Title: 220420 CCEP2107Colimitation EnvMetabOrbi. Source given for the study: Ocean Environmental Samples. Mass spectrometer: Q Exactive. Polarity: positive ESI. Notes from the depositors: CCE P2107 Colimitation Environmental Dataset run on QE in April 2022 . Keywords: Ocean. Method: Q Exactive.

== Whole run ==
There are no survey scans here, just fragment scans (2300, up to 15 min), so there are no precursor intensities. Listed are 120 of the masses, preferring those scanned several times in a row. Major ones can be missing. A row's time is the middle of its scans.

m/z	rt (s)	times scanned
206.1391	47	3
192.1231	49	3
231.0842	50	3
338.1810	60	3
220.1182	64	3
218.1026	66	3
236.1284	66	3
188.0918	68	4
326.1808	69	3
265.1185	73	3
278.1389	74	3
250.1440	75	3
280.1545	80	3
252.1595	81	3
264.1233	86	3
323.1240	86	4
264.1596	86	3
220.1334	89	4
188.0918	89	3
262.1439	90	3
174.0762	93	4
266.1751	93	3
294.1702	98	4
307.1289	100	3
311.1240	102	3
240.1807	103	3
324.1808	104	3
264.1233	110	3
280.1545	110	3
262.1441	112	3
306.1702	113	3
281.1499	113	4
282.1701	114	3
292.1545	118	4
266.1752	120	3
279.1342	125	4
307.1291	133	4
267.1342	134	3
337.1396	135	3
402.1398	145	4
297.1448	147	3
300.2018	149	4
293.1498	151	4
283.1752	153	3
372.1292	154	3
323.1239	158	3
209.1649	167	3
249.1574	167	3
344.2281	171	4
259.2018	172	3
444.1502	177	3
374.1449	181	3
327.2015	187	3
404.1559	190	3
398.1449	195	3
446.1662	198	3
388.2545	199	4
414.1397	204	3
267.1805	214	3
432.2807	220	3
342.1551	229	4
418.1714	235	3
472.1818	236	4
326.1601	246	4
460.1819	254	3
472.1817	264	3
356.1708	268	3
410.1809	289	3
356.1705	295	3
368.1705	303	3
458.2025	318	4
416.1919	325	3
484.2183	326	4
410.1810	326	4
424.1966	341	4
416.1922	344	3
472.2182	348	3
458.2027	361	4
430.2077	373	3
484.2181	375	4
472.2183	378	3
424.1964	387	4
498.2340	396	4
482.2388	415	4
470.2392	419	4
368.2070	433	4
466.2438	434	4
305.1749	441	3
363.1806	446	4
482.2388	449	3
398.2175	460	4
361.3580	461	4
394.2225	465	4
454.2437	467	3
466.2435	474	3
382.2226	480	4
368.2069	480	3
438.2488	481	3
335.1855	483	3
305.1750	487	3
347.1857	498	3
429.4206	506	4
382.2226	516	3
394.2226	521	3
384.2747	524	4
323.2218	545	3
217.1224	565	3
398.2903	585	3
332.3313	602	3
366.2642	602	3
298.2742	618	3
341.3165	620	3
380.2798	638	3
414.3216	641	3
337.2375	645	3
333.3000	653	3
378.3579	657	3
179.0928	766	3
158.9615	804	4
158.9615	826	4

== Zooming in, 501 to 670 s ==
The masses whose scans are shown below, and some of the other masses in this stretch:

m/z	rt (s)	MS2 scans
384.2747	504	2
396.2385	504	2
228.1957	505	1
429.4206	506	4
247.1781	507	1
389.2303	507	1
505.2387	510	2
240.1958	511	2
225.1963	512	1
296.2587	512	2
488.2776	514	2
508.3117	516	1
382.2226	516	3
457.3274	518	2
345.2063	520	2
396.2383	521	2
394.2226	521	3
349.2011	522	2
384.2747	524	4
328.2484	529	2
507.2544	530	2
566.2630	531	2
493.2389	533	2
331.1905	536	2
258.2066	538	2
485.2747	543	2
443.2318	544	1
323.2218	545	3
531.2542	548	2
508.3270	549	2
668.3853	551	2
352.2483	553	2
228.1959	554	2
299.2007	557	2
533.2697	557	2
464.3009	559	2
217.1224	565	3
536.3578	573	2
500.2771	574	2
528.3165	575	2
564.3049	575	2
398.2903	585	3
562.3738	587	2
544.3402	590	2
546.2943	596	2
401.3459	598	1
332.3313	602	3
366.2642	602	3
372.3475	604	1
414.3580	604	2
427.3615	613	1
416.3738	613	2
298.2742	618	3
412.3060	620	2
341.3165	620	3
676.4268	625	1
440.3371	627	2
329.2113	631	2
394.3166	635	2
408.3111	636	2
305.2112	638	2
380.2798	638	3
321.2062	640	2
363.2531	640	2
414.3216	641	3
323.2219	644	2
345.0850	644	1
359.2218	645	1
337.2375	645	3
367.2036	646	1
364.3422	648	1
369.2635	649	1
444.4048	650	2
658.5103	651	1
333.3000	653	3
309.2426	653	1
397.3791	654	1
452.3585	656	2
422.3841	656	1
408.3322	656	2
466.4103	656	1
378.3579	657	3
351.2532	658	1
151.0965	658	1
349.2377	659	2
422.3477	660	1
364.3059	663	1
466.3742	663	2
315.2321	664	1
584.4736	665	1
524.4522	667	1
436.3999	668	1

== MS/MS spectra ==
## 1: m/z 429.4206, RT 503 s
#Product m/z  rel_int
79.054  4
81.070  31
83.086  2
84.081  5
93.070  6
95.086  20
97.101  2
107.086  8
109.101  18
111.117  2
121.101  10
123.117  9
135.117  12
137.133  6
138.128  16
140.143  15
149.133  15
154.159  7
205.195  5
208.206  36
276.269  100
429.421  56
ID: Tentatively CC(C)=CCNCCCCN(CC=C(C)C)CC1C(C)=CCC2C(C)(C)CCCC12C or a related isomer (C29H52N2, [M+H]+).
Ranked candidates for C29H52N2 [M+H]+: CC(C)=CCNCCCCN(CC=C(C)C)CC1C(C)=CCC2C(C)(C)CCCC12C 19%; CC(C)=CCCC(C)=CCCC(C)=CCNCCCCNCC=C(C)CCC=C(C)C (in silico) 10%; something else 71%
Peak formulas, by exact mass: 429.421 = C29H53N2+ (precursor); 276.269 = C19H34N+; 208.206 = C14H26N+; 205.195 = C15H25+; 154.159 = C10H20N+; 149.133 = C11H17+; 140.143 = C9H18N+; 138.128 = C9H16N+; 137.133 = C10H17+; 135.117 = C10H15+; 123.117 = C9H15+; 121.101 = C9H13+; 109.101 = C8H13+; 107.086 = C8H11+; 95.086 = C7H11+; 93.070 = C7H9+; 84.081 = C5H10N+; 81.070 = C6H9+; 79.054 = C6H7+

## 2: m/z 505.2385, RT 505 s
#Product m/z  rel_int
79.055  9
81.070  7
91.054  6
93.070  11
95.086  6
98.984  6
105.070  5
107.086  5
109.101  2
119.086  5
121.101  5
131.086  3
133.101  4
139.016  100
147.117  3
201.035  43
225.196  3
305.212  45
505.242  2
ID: Low-mass fragments fit 121.101 C9H13+, 119.086 C9H11+, 95.086 C7H11+, 93.070 C7H9+, 91.054 C7H7+, 81.070 C6H9+, 79.055 C6H7+.

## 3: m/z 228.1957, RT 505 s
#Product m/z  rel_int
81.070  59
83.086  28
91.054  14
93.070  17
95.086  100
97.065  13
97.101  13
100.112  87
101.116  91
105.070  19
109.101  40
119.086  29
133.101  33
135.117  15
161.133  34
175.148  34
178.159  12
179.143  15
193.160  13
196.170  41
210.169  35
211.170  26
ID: Mass differences fit NH3 to 211.170, CH4O to 196.170, H2O + NH3 to 193.160. Low-mass fragments fit 109.101 C8H13+, 100.112 C6H14N+, 97.101 C7H13+, 97.065 C6H9O+, 95.086 C7H11+, 83.086 C6H11+, 81.070 C6H9+.

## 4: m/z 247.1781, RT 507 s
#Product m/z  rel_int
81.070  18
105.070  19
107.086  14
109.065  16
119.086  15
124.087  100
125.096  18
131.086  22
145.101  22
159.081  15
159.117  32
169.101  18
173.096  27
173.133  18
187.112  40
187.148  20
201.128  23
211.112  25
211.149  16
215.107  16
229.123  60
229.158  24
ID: Low-mass fragments fit 125.096 C8H13O+, 109.065 C7H9O+, 107.086 C8H11+, 81.070 C6H9+.

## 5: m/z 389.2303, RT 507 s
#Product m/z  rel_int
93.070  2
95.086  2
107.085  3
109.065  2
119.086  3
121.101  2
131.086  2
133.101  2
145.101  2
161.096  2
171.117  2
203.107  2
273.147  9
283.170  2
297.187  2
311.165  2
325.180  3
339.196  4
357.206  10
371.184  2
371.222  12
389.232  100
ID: Ion formula probably C21H34NaO5+.
Peak formulas, by exact mass: 389.232 = C21H34NaO5+ (precursor); 283.170 = C19H23O2+; 273.147 = C15H22NaO3+; 203.107 = C13H15O2+; 171.117 = C13H15+; 161.096 = C11H13O+; 145.101 = C11H13+; 133.101 = C10H13+; 131.086 = C10H11+; 121.101 = C9H13+; 119.086 = C9H11+; 109.065 = C7H9O+; 107.085 = C8H11+; 95.086 = C7H11+; 93.070 = C7H9+

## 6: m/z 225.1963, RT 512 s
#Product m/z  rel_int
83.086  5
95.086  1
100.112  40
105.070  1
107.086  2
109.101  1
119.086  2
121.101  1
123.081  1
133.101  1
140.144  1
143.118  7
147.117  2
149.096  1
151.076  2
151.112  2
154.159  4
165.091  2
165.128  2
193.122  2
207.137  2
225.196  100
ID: Likely Dicyclohexylurea, O=C(NC1CCCCC1)NC1CCCCC1 (C13H24N2O, [M+H]+). Likely class: Organic carbonic acids and derivatives.
Ranked candidates for C13H24N2O [M+H]+: Dicyclohexylurea, O=C(NC1CCCCC1)NC1CCCCC1 71%; something else 29%
Peak formulas, by exact mass: 225.196 = C13H25N2O+ (precursor); 165.128 = C11H17O+; 154.159 = C10H20N+; 151.112 = C10H15O+; 147.117 = C11H15+; 143.118 = C7H15N2O+ (*NC(=O)NC1CCCCC1); 119.086 = C9H11+; 107.086 = C8H11+; 100.112 = C6H14N+ (*NC1CCCCC1); 83.086 = C6H11+ (*C1CCCCC1)

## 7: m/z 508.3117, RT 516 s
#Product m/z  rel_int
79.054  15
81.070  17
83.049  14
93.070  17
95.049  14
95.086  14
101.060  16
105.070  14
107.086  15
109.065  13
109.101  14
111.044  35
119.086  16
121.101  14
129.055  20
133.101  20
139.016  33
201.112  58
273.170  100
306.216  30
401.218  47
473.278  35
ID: Ion formula probably C24H46NO10+. This ion alone may not settle the call.
Peak formulas, by exact mass: 273.170 = C14H25O5+; 201.112 = C10H17O4+; 133.101 = C10H13+; 129.055 = C6H9O3+; 121.101 = C9H13+; 119.086 = C9H11+; 111.044 = C6H7O2+; 109.101 = C8H13+; 109.065 = C7H9O+; 107.086 = C8H11+; 105.070 = C8H9+; 101.060 = C5H9O2+; 95.086 = C7H11+; 95.049 = C6H7O+; 93.070 = C7H9+; 83.049 = C5H7O+; 81.070 = C6H9+; 79.054 = C6H7+

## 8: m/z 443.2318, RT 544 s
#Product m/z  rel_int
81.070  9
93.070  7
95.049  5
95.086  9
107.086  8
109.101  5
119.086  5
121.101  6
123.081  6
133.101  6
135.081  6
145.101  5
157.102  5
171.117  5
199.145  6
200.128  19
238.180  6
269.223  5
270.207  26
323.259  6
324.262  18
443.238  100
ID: Low-mass fragments fit 171.117 C13H15+, 157.102 C12H13+, 145.101 C11H13+, 135.081 C9H11O+, 133.101 C10H13+, 123.081 C8H11O+, 121.101 C9H13+, 119.086 C9H11+, 109.101 C8H13+, 107.086 C8H11+, 95.086 C7H11+, 95.049 C6H7O+, 93.070 C7H9+, 81.070 C6H9+.

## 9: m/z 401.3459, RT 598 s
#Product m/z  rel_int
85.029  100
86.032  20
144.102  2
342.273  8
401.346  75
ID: Composition C23H46NO4+; not identified further. What was isolated is the M+1 isotope of that ion.

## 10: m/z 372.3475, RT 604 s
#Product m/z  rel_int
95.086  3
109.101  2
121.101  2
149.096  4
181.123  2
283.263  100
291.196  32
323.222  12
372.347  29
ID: Ion formula probably C22H46NO3+. This spectrum alone may not be enough to confirm it.
Peak formulas, by exact mass: 372.347 = C22H46NO3+ (precursor); 283.263 = C18H35O2+

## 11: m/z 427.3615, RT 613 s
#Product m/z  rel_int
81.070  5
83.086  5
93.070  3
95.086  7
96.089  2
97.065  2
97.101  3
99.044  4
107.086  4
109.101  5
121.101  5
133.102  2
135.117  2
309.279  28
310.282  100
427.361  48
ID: Ion formula probably C25H48NO4+. What was isolated is the M+1 isotope of that ion.

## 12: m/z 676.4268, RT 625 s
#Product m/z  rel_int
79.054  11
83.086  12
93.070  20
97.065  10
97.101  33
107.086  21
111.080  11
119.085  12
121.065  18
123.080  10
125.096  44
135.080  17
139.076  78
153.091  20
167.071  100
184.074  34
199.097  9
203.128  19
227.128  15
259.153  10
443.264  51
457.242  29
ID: Tentative formulas, best first: C34H62NO12+, score 0.80. If right, neutral C34H58O12, [M+NH4]+. If C34H62NO12+: fragment formulas: 457.242 C23H37O9+, 443.264 C23H39O8+, 259.153 C13H23O5+, 227.128 C12H19O4+, 203.128 C10H19O4+, 199.097 C10H15O4+, 167.071 C9H11O3+, 153.091 C9H13O2+, 139.076 C8H11O2+, 135.080 C9H11O+, 125.096 C8H13O+, 123.080 C8H11O+, 121.065 C8H9O+, 119.085 C9H11+, 111.080 C7H11O+, 107.086 C8H11+, 97.101 C7H13+, 97.065 C6H9O+, 93.070 C7H9+, 83.086 C6H11+, 79.054 C6H7+.

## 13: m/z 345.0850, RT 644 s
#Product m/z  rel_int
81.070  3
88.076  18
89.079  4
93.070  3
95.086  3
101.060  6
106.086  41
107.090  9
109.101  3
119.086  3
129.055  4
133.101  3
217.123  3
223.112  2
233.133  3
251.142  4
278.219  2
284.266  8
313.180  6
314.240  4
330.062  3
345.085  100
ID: Low-mass fragments fit 133.101 C10H13+, 129.055 C6H9O3+, 119.086 C9H11+, 109.101 C8H13+, 106.086 C4H12NO2+, 101.060 C5H9O2+, 95.086 C7H11+, 93.070 C7H9+, 88.076 C4H10NO+, 81.070 C6H9+.

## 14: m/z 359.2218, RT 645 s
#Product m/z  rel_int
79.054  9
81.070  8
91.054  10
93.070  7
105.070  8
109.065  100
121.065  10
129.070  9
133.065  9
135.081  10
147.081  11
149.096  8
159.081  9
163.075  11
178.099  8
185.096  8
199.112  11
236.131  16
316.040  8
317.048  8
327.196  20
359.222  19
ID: Likely formula C22H30O4 ([M+H]+, ion C22H31O4+).
Peak formulas, by exact mass: 359.222 = C22H31O4+ (precursor); 327.196 = C21H27O3+; 199.112 = C14H15O+; 185.096 = C13H13O+; 163.075 = C10H11O2+; 159.081 = C11H11O+; 149.096 = C10H13O+; 147.081 = C10H11O+; 135.081 = C9H11O+; 133.065 = C9H9O+; 129.070 = C10H9+; 121.065 = C8H9O+; 109.065 = C7H9O+; 105.070 = C8H9+; 93.070 = C7H9+; 91.054 = C7H7+; 81.070 = C6H9+; 79.054 = C6H7+

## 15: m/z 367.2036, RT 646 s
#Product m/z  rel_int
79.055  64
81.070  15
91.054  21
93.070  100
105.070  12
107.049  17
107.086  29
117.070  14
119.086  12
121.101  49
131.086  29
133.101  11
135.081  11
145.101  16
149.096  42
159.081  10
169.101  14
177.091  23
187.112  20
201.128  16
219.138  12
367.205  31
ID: Tentative formulas, best first: C20H32O4P+, score 0.34. Low-mass fragments fit 169.101 C13H13+, 149.096 C10H13O+, 145.101 C11H13+, 135.081 C9H11O+, 133.101 C10H13+, 131.086 C10H11+, 121.101 C9H13+, 119.086 C9H11+, 117.070 C9H9+, 107.086 C8H11+, 107.049 C7H7O+, 105.070 C8H9+, 93.070 C7H9+, 91.054 C7H7+, 81.070 C6H9+, 79.055 C6H7+. Possible markers: 91.054 (benzyl or tropylium).

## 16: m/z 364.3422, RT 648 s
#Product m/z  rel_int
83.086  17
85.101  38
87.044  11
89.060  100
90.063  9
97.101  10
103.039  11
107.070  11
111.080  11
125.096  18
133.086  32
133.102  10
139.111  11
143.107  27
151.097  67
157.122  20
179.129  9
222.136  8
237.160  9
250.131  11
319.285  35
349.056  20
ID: Likely formula C20H42O4 ([M+NH4]+, ion C20H46NO4+).
Ranked candidates for C20H42O4 [M+NH4]+: 2-[2-(2-tetradecoxyethoxy)ethoxy]ethanol, CCCCCCCCCCCCCCOCCOCCOCCO 6%; 1-[2-[2-(2-ethoxyethoxy)ethoxy]ethoxy]dodecane, CCCCCCCCCCCCOCCOCCOCCOCC 4%; something else 90%
Peak formulas, by exact mass: 319.285 = C18H39O4+; 179.129 = C8H19O4+; 157.122 = C9H17O2+; 151.097 = C6H15O4+; 143.107 = C8H15O2+; 139.111 = C9H15O+; 133.102 = C10H13+; 125.096 = C8H13O+; 111.080 = C7H11O+; 107.070 = C4H11O3+; 103.039 = C4H7O3+; 97.101 = C7H13+; 87.044 = C4H7O2+; 85.101 = C6H13+; 83.086 = C6H11+

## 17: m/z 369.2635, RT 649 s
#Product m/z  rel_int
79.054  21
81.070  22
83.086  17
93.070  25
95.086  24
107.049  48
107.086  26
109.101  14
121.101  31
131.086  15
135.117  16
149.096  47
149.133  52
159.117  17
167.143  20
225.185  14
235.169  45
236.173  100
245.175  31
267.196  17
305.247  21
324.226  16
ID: Likely formula C21H36O5 ([M+H]+, ion C21H37O5+).
Peak formulas, by exact mass: 305.247 = C20H33O2+; 267.196 = C16H27O3+; 245.175 = C13H25O4+; 235.169 = C15H23O2+; 225.185 = C14H25O2+; 167.143 = C11H19O+; 159.117 = C12H15+; 149.133 = C11H17+; 149.096 = C10H13O+; 135.117 = C10H15+; 131.086 = C10H11+; 121.101 = C9H13+; 109.101 = C8H13+; 107.086 = C8H11+; 107.049 = C7H7O+; 95.086 = C7H11+; 93.070 = C7H9+; 83.086 = C6H11+; 81.070 = C6H9+; 79.054 = C6H7+

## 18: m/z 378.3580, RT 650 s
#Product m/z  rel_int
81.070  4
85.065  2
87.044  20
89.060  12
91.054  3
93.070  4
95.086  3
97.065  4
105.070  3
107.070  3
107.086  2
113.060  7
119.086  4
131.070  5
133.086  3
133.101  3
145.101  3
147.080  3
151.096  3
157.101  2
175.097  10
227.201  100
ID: Ion formula probably C21H48NO4+. A better scan would help confirm this. Much of the strong signal is not assigned to this ion.

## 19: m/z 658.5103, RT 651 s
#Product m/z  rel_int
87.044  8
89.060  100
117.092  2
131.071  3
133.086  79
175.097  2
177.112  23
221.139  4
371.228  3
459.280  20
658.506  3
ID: Likely formula C33H68O11 ([M+NH4]+, ion C33H72NO11+). Likely class: Organooxygen compounds.
Ranked candidates for C33H68O11 [M+NH4]+: C13-Alcohol-10-ethoxylate, CCCCCCCCCCCCCOCCOCCOCCOCCOCCOCCOCCOCCOCCOCCO 23%; CCCCCCCCCCCC(C)OCCOCCOCCOCCOCCOCCOCCOCCOCCOCCO 20%; CC(C)CCCCCCCCCCOCCOCCOCCOCCOCCOCCOCCOCCOCCOCCO 5%; something else 52%
Peak formulas, by exact mass: 658.506 = C33H72NO11+ (precursor); 459.280 = C20H43O11+; 177.112 = C8H17O4+; 133.086 = C6H13O3+; 89.060 = C4H9O2+; 87.044 = C4H7O2+

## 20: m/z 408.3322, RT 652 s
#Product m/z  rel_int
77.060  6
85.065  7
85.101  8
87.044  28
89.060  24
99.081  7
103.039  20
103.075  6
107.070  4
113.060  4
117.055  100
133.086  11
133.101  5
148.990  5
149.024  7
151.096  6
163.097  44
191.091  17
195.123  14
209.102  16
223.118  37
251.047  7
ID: Tentatively methyl 2-[2-[2-(2-dodecoxyethoxy)ethoxy]ethoxy]acetate, CCCCCCCCCCCCOCCOCCOCCOCC(=O)OC or a related isomer (C21H42O6, [M+NH4]+).
Ranked candidates for C21H42O6 [M+NH4]+: methyl 2-[2-[2-(2-dodecoxyethoxy)ethoxy]ethoxy]acetate, CCCCCCCCCCCCOCCOCCOCCOCC(=O)OC 35%; something else 65%
Peak formulas, by exact mass: 223.118 = C9H19O6+; 209.102 = C8H17O6+; 195.123 = C8H19O5+; 191.091 = C8H15O5+; 163.097 = C7H15O4+; 151.096 = C6H15O4+; 133.101 = C10H13+; 117.055 = C5H9O3+; 113.060 = C6H9O2+; 107.070 = C4H11O3+; 103.075 = C5H11O2+; 103.039 = C4H7O3+; 99.081 = C6H11O+; 87.044 = C4H7O2+; 85.101 = C6H13+; 85.065 = C5H9O+; 77.060 = C3H9O2+

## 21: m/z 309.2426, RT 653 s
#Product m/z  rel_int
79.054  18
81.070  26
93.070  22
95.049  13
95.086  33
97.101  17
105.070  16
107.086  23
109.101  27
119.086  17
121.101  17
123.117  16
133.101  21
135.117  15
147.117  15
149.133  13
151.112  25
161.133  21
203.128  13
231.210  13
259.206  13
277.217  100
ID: Tentatively the lipid FA 18:3;O methyl ester (C19H32O3, [M+H]+).
Peak formulas, by exact mass: 277.217 = C18H29O2+; 259.206 = C18H27O+; 231.210 = C17H27+; 161.133 = C12H17+; 151.112 = C10H15O+; 149.133 = C11H17+; 147.117 = C11H15+; 135.117 = C10H15+; 133.101 = C10H13+; 123.117 = C9H15+; 121.101 = C9H13+; 119.086 = C9H11+; 109.101 = C8H13+; 107.086 = C8H11+; 105.070 = C8H9+; 97.101 = C7H13+; 95.086 = C7H11+; 95.049 = C6H7O+; 93.070 = C7H9+; 81.070 = C6H9+; 79.054 = C6H7+

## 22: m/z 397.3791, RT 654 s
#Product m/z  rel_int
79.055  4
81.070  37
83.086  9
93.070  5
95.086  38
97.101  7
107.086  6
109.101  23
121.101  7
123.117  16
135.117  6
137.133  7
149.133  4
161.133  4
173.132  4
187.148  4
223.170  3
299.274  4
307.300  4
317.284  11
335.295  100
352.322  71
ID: Tentative formulas, best first: C24H49N2O2+, score 0.32. Mass differences fit C2H7N to 352.322. Low-mass fragments fit 137.133 C10H17+, 135.117 C10H15+, 123.117 C9H15+, 121.101 C9H13+, 109.101 C8H13+, 107.086 C8H11+, 97.101 C7H13+, 95.086 C7H11+, 93.070 C7H9+, 83.086 C6H11+, 81.070 C6H9+.

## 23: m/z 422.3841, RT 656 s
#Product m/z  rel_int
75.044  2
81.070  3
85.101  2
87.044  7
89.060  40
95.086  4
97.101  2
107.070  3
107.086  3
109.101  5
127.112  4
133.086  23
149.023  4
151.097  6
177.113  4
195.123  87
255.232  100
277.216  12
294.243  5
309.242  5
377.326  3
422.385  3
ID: Ion formula probably C23H52NO5+.
Peak formulas, by exact mass: 422.385 = C23H52NO5+ (precursor); 195.123 = C8H19O5+; 151.097 = C6H15O4+; 127.112 = C8H15O+; 109.101 = C8H13+; 87.044 = C4H7O2+

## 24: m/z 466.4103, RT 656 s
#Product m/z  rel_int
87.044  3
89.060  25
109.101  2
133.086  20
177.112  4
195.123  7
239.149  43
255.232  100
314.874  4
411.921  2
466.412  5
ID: Likely formula C25H52O6 ([M+NH4]+, ion C25H56NO6+).
Ranked candidates for C25H52O6 [M+NH4]+: CCCCCCCCCCCCCCCOCCOCCOCCOCCOCCO 46%; something else 54%
Peak formulas, by exact mass: 466.412 = C25H56NO6+ (precursor); 255.232 = C16H31O2+; 239.149 = C10H23O6+; 195.123 = C8H19O5+

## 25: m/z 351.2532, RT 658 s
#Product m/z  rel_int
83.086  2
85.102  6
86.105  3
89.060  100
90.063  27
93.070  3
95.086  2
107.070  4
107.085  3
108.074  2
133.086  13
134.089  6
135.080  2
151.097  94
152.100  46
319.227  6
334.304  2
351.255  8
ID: Likely formula C21H34O4 ([M+H]+, ion C21H35O4+). A better scan would help confirm this.
Peak formulas, by exact mass: 351.255 = C21H35O4+ (precursor); 319.227 = C20H31O3+; 151.097 = C6H15O4+; 107.070 = C4H11O3+; 85.102 = C6H13+

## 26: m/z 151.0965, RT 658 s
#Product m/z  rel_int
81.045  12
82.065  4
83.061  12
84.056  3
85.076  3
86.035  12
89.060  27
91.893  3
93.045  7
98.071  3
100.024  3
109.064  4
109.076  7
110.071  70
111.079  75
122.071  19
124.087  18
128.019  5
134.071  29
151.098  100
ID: Composition C6H15O4+; not identified further. A better scan would help confirm this. Much of the strong signal is not assigned to this ion.

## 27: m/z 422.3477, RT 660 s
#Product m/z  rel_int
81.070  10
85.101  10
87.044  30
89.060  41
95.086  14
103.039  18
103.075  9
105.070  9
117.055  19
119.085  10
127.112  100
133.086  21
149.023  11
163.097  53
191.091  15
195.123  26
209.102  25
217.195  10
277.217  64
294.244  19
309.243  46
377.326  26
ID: Likely formula C22H44O6 ([M+NH4]+, ion C22H48NO6+). A better scan would help confirm this.
Ranked candidates for C22H44O6 [M+NH4]+: 2-[2-[2-(2-dodecoxyethoxy)ethoxy]ethoxy]ethyl acetate, CCCCCCCCCCCCOCCOCCOCCOCCOC(C)=O 19%; methyl 3-[2-[2-(2-dodecoxyethoxy)ethoxy]ethoxy]propanoate, CCCCCCCCCCCCOCCOCCOCCOCCC(=O)OC 11%; something else 70%
Peak formulas, by exact mass: 377.326 = C21H45O5+; 309.243 = C19H33O3+; 217.195 = C16H25+; 209.102 = C8H17O6+; 195.123 = C8H19O5+; 191.091 = C8H15O5+; 163.097 = C7H15O4+; 127.112 = C8H15O+; 119.085 = C9H11+; 117.055 = C5H9O3+; 105.070 = C8H9+; 103.075 = C5H11O2+; 103.039 = C4H7O3+; 95.086 = C7H11+; 87.044 = C4H7O2+; 85.101 = C6H13+; 81.070 = C6H9+

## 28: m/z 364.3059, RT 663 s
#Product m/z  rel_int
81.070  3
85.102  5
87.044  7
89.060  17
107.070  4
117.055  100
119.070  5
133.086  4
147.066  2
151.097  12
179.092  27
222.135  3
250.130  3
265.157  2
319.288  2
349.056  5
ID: Tentatively methyl 2-[2-(2-dodecoxyethoxy)ethoxy]acetate, CCCCCCCCCCCCOCCOCCOCC(=O)OC or a related isomer (C19H38O5, [M+NH4]+).
Peak formulas, by exact mass: 179.092 = C7H15O5+; 151.097 = C6H15O4+; 119.070 = C5H11O3+; 117.055 = C5H9O3+; 87.044 = C4H7O2+; 85.102 = C6H13+

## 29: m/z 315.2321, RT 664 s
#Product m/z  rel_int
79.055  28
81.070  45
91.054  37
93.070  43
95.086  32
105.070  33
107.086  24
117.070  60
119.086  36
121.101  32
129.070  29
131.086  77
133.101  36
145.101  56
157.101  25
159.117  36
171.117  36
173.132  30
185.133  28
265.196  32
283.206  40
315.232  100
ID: Tentatively the lipid FA 20:5;O methyl ester (C21H32O3, [M+H-H2O]+).
Peak formulas, by exact mass: 315.232 = C21H31O2+ (precursor); 283.206 = C20H27O+; 265.196 = C20H25+; 185.133 = C14H17+; 173.132 = C13H17+; 171.117 = C13H15+; 159.117 = C12H15+; 157.101 = C12H13+; 145.101 = C11H13+; 133.101 = C10H13+; 131.086 = C10H11+; 129.070 = C10H9+; 121.101 = C9H13+; 119.086 = C9H11+; 117.070 = C9H9+; 107.086 = C8H11+; 105.070 = C8H9+; 95.086 = C7H11+; 93.070 = C7H9+; 91.054 = C7H7+; 81.070 = C6H9+; 79.055 = C6H7+

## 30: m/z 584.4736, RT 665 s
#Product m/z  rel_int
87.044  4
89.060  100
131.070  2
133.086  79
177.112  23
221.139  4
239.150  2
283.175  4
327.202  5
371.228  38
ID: Tentatively CCCCCCCCCCCCCCOCCOCCOCCOCCOCCOCCOCCOCCO or a related isomer (C30H62O9, [M+NH4]+). Likely class: Organooxygen compounds.
Peak formulas, by exact mass: 371.228 = C16H35O9+; 327.202 = C14H31O8+; 283.175 = C12H27O7+; 177.112 = C8H17O4+; 133.086 = C6H13O3+; 89.060 = C4H9O2+; 87.044 = C4H7O2+

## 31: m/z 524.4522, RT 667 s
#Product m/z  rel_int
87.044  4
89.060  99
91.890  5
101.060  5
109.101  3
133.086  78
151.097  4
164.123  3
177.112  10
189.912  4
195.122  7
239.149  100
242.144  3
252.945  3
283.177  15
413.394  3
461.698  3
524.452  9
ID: Likely formula C28H58O7 ([M+NH4]+, ion C28H62NO7+).
Ranked candidates for C28H58O7 [M+NH4]+: CCCCCCCCCCCCCCCCOCCOCCOCCOCCOCCOCCO 24%; CCCCCCCCCCCCCCCCC(O)COCCOCCOCCOCCOCCO (in silico) 3%; something else 73%
Peak formulas, by exact mass: 524.452 = C28H62NO7+ (precursor); 239.149 = C10H23O6+; 195.122 = C8H19O5+; 101.060 = C5H9O2+

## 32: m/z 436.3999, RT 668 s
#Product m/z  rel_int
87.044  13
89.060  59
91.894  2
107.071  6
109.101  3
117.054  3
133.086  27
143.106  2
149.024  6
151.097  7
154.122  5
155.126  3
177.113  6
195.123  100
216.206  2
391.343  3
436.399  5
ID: Tentatively 2-[2-[2-(2-hexadecoxyethoxy)ethoxy]ethoxy]ethanol, CCCCCCCCCCCCCCCCOCCOCCOCCOCCO or a related isomer (C24H50O5, [M+NH4]+). Likely class: Organooxygen compounds.
Peak formulas, by exact mass: 436.399 = C24H54NO5+ (precursor); 195.123 = C8H19O5+; 154.122 = C9H16NO+; 151.097 = C6H15O4+; 107.071 = C4H11O3+; 87.044 = C4H7O2+

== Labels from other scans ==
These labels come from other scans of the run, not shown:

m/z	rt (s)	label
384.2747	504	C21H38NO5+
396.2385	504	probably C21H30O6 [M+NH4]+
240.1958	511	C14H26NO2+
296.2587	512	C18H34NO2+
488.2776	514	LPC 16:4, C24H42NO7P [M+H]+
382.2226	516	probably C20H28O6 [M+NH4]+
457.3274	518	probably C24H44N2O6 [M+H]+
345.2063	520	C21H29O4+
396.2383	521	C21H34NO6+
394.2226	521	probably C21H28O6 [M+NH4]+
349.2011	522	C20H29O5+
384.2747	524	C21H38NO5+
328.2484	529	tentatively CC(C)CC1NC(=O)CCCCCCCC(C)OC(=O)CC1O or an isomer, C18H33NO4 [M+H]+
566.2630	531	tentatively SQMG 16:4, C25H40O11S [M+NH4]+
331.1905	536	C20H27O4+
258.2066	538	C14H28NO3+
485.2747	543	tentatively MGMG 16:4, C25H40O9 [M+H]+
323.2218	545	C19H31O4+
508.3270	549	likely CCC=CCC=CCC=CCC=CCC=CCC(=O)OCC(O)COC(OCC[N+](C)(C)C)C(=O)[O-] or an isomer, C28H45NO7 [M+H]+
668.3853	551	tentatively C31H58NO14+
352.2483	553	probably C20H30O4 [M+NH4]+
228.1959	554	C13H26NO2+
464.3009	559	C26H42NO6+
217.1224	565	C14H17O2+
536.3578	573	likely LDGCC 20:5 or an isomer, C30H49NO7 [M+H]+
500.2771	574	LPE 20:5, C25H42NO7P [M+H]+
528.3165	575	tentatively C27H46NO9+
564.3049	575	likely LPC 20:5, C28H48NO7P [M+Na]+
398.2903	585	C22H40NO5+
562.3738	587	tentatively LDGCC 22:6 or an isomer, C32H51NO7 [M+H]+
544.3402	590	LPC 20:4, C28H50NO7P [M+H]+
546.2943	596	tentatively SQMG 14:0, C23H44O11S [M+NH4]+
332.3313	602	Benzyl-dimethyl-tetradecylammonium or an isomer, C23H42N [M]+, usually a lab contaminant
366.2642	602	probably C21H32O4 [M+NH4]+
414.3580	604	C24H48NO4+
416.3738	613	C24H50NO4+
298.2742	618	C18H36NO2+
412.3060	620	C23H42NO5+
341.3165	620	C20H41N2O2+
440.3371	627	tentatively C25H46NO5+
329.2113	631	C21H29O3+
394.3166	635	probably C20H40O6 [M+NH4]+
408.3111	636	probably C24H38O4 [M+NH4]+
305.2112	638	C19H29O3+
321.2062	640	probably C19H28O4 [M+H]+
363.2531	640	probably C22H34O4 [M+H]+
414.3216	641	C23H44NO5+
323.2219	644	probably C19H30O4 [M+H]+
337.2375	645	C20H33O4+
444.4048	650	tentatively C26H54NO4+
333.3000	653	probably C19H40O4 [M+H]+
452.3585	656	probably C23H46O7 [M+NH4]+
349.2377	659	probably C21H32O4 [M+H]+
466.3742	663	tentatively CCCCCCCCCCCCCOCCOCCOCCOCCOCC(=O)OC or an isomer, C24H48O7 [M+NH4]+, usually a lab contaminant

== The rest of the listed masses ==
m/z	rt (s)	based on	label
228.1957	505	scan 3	unknown
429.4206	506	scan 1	tentatively CC(C)=CCNCCCCN(CC=C(C)C)CC1C(C)=CCC2C(C)(C)CCCC12C or an isomer, C29H52N2 [M+H]+
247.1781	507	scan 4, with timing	probably [M+Na]+ of the molecule that gives 225.1963 (likely Dicyclohexylurea), usually a lab contaminant
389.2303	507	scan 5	tentatively C21H34NaO5+
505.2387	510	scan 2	unknown
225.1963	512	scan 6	likely Dicyclohexylurea, C13H24N2O [M+H]+, usually a lab contaminant
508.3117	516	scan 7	tentatively C24H46NO10+
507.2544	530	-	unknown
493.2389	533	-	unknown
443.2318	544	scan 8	unknown
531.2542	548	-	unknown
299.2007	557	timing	probably [M+H-2H2O]+ of the molecule that gives 352.2483 (C20H30O4)
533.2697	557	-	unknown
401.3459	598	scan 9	perhaps an isotope peak of C23H46NO4+
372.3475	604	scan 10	tentatively C22H46NO3+
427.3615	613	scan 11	perhaps an isotope peak of C25H48NO4+
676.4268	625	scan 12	unknown
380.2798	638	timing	probably [M+NH4]+ of the molecule that gives 363.2531 (C22H34O4)
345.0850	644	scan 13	unknown
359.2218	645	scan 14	probably C22H30O4 [M+H]+
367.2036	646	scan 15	unknown
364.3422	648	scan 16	probably C20H42O4 [M+NH4]+
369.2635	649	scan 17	probably C21H36O5 [M+H]+
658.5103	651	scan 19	probably C33H68O11 [M+NH4]+
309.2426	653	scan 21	tentatively FA 18:3;O methyl ester, C19H32O3 [M+H]+
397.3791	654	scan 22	unknown
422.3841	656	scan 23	tentatively C23H52NO5+
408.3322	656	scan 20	tentatively methyl 2-[2-[2-(2-dodecoxyethoxy)ethoxy]ethoxy]acetate or an isomer, C21H42O6 [M+NH4]+, usually a lab contaminant
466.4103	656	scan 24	probably C25H52O6 [M+NH4]+
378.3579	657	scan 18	tentatively C21H48NO4+ (the spectrum may be mixed)
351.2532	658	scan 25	probably C21H34O4 [M+H]+
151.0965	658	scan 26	probably C6H15O4+ (the spectrum may be mixed)
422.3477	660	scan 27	probably C22H44O6 [M+NH4]+
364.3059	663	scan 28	tentatively methyl 2-[2-(2-dodecoxyethoxy)ethoxy]acetate or an isomer, C19H38O5 [M+NH4]+, usually a lab contaminant
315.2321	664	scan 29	tentatively FA 20:5;O methyl ester, C21H32O3 [M+H-H2O]+
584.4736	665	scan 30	tentatively CCCCCCCCCCCCCCOCCOCCOCCOCCOCCOCCOCCOCCO or an isomer, C30H62O9 [M+NH4]+, usually a lab contaminant
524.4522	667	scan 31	probably C28H58O7 [M+NH4]+
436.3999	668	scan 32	tentatively 2-[2-[2-(2-hexadecoxyethoxy)ethoxy]ethoxy]ethanol or an isomer, C24H50O5 [M+NH4]+, usually a lab contaminant

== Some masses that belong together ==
- At 512 s, 2 masses probably come from one molecule, likely Dicyclohexylurea (C13H24N2O), usually a lab contaminant: 225.1963 [M+H]+ and 247.1781 [M+Na]+.
- At 553 s, 2 masses probably come from one molecule, C20H30O4: 352.2483 [M+NH4]+ and 299.2007 [M+H-2H2O]+.
- At 640 s, 2 masses probably come from one molecule, C22H34O4: 363.2531 [M+H]+ and 380.2798 [M+NH4]+.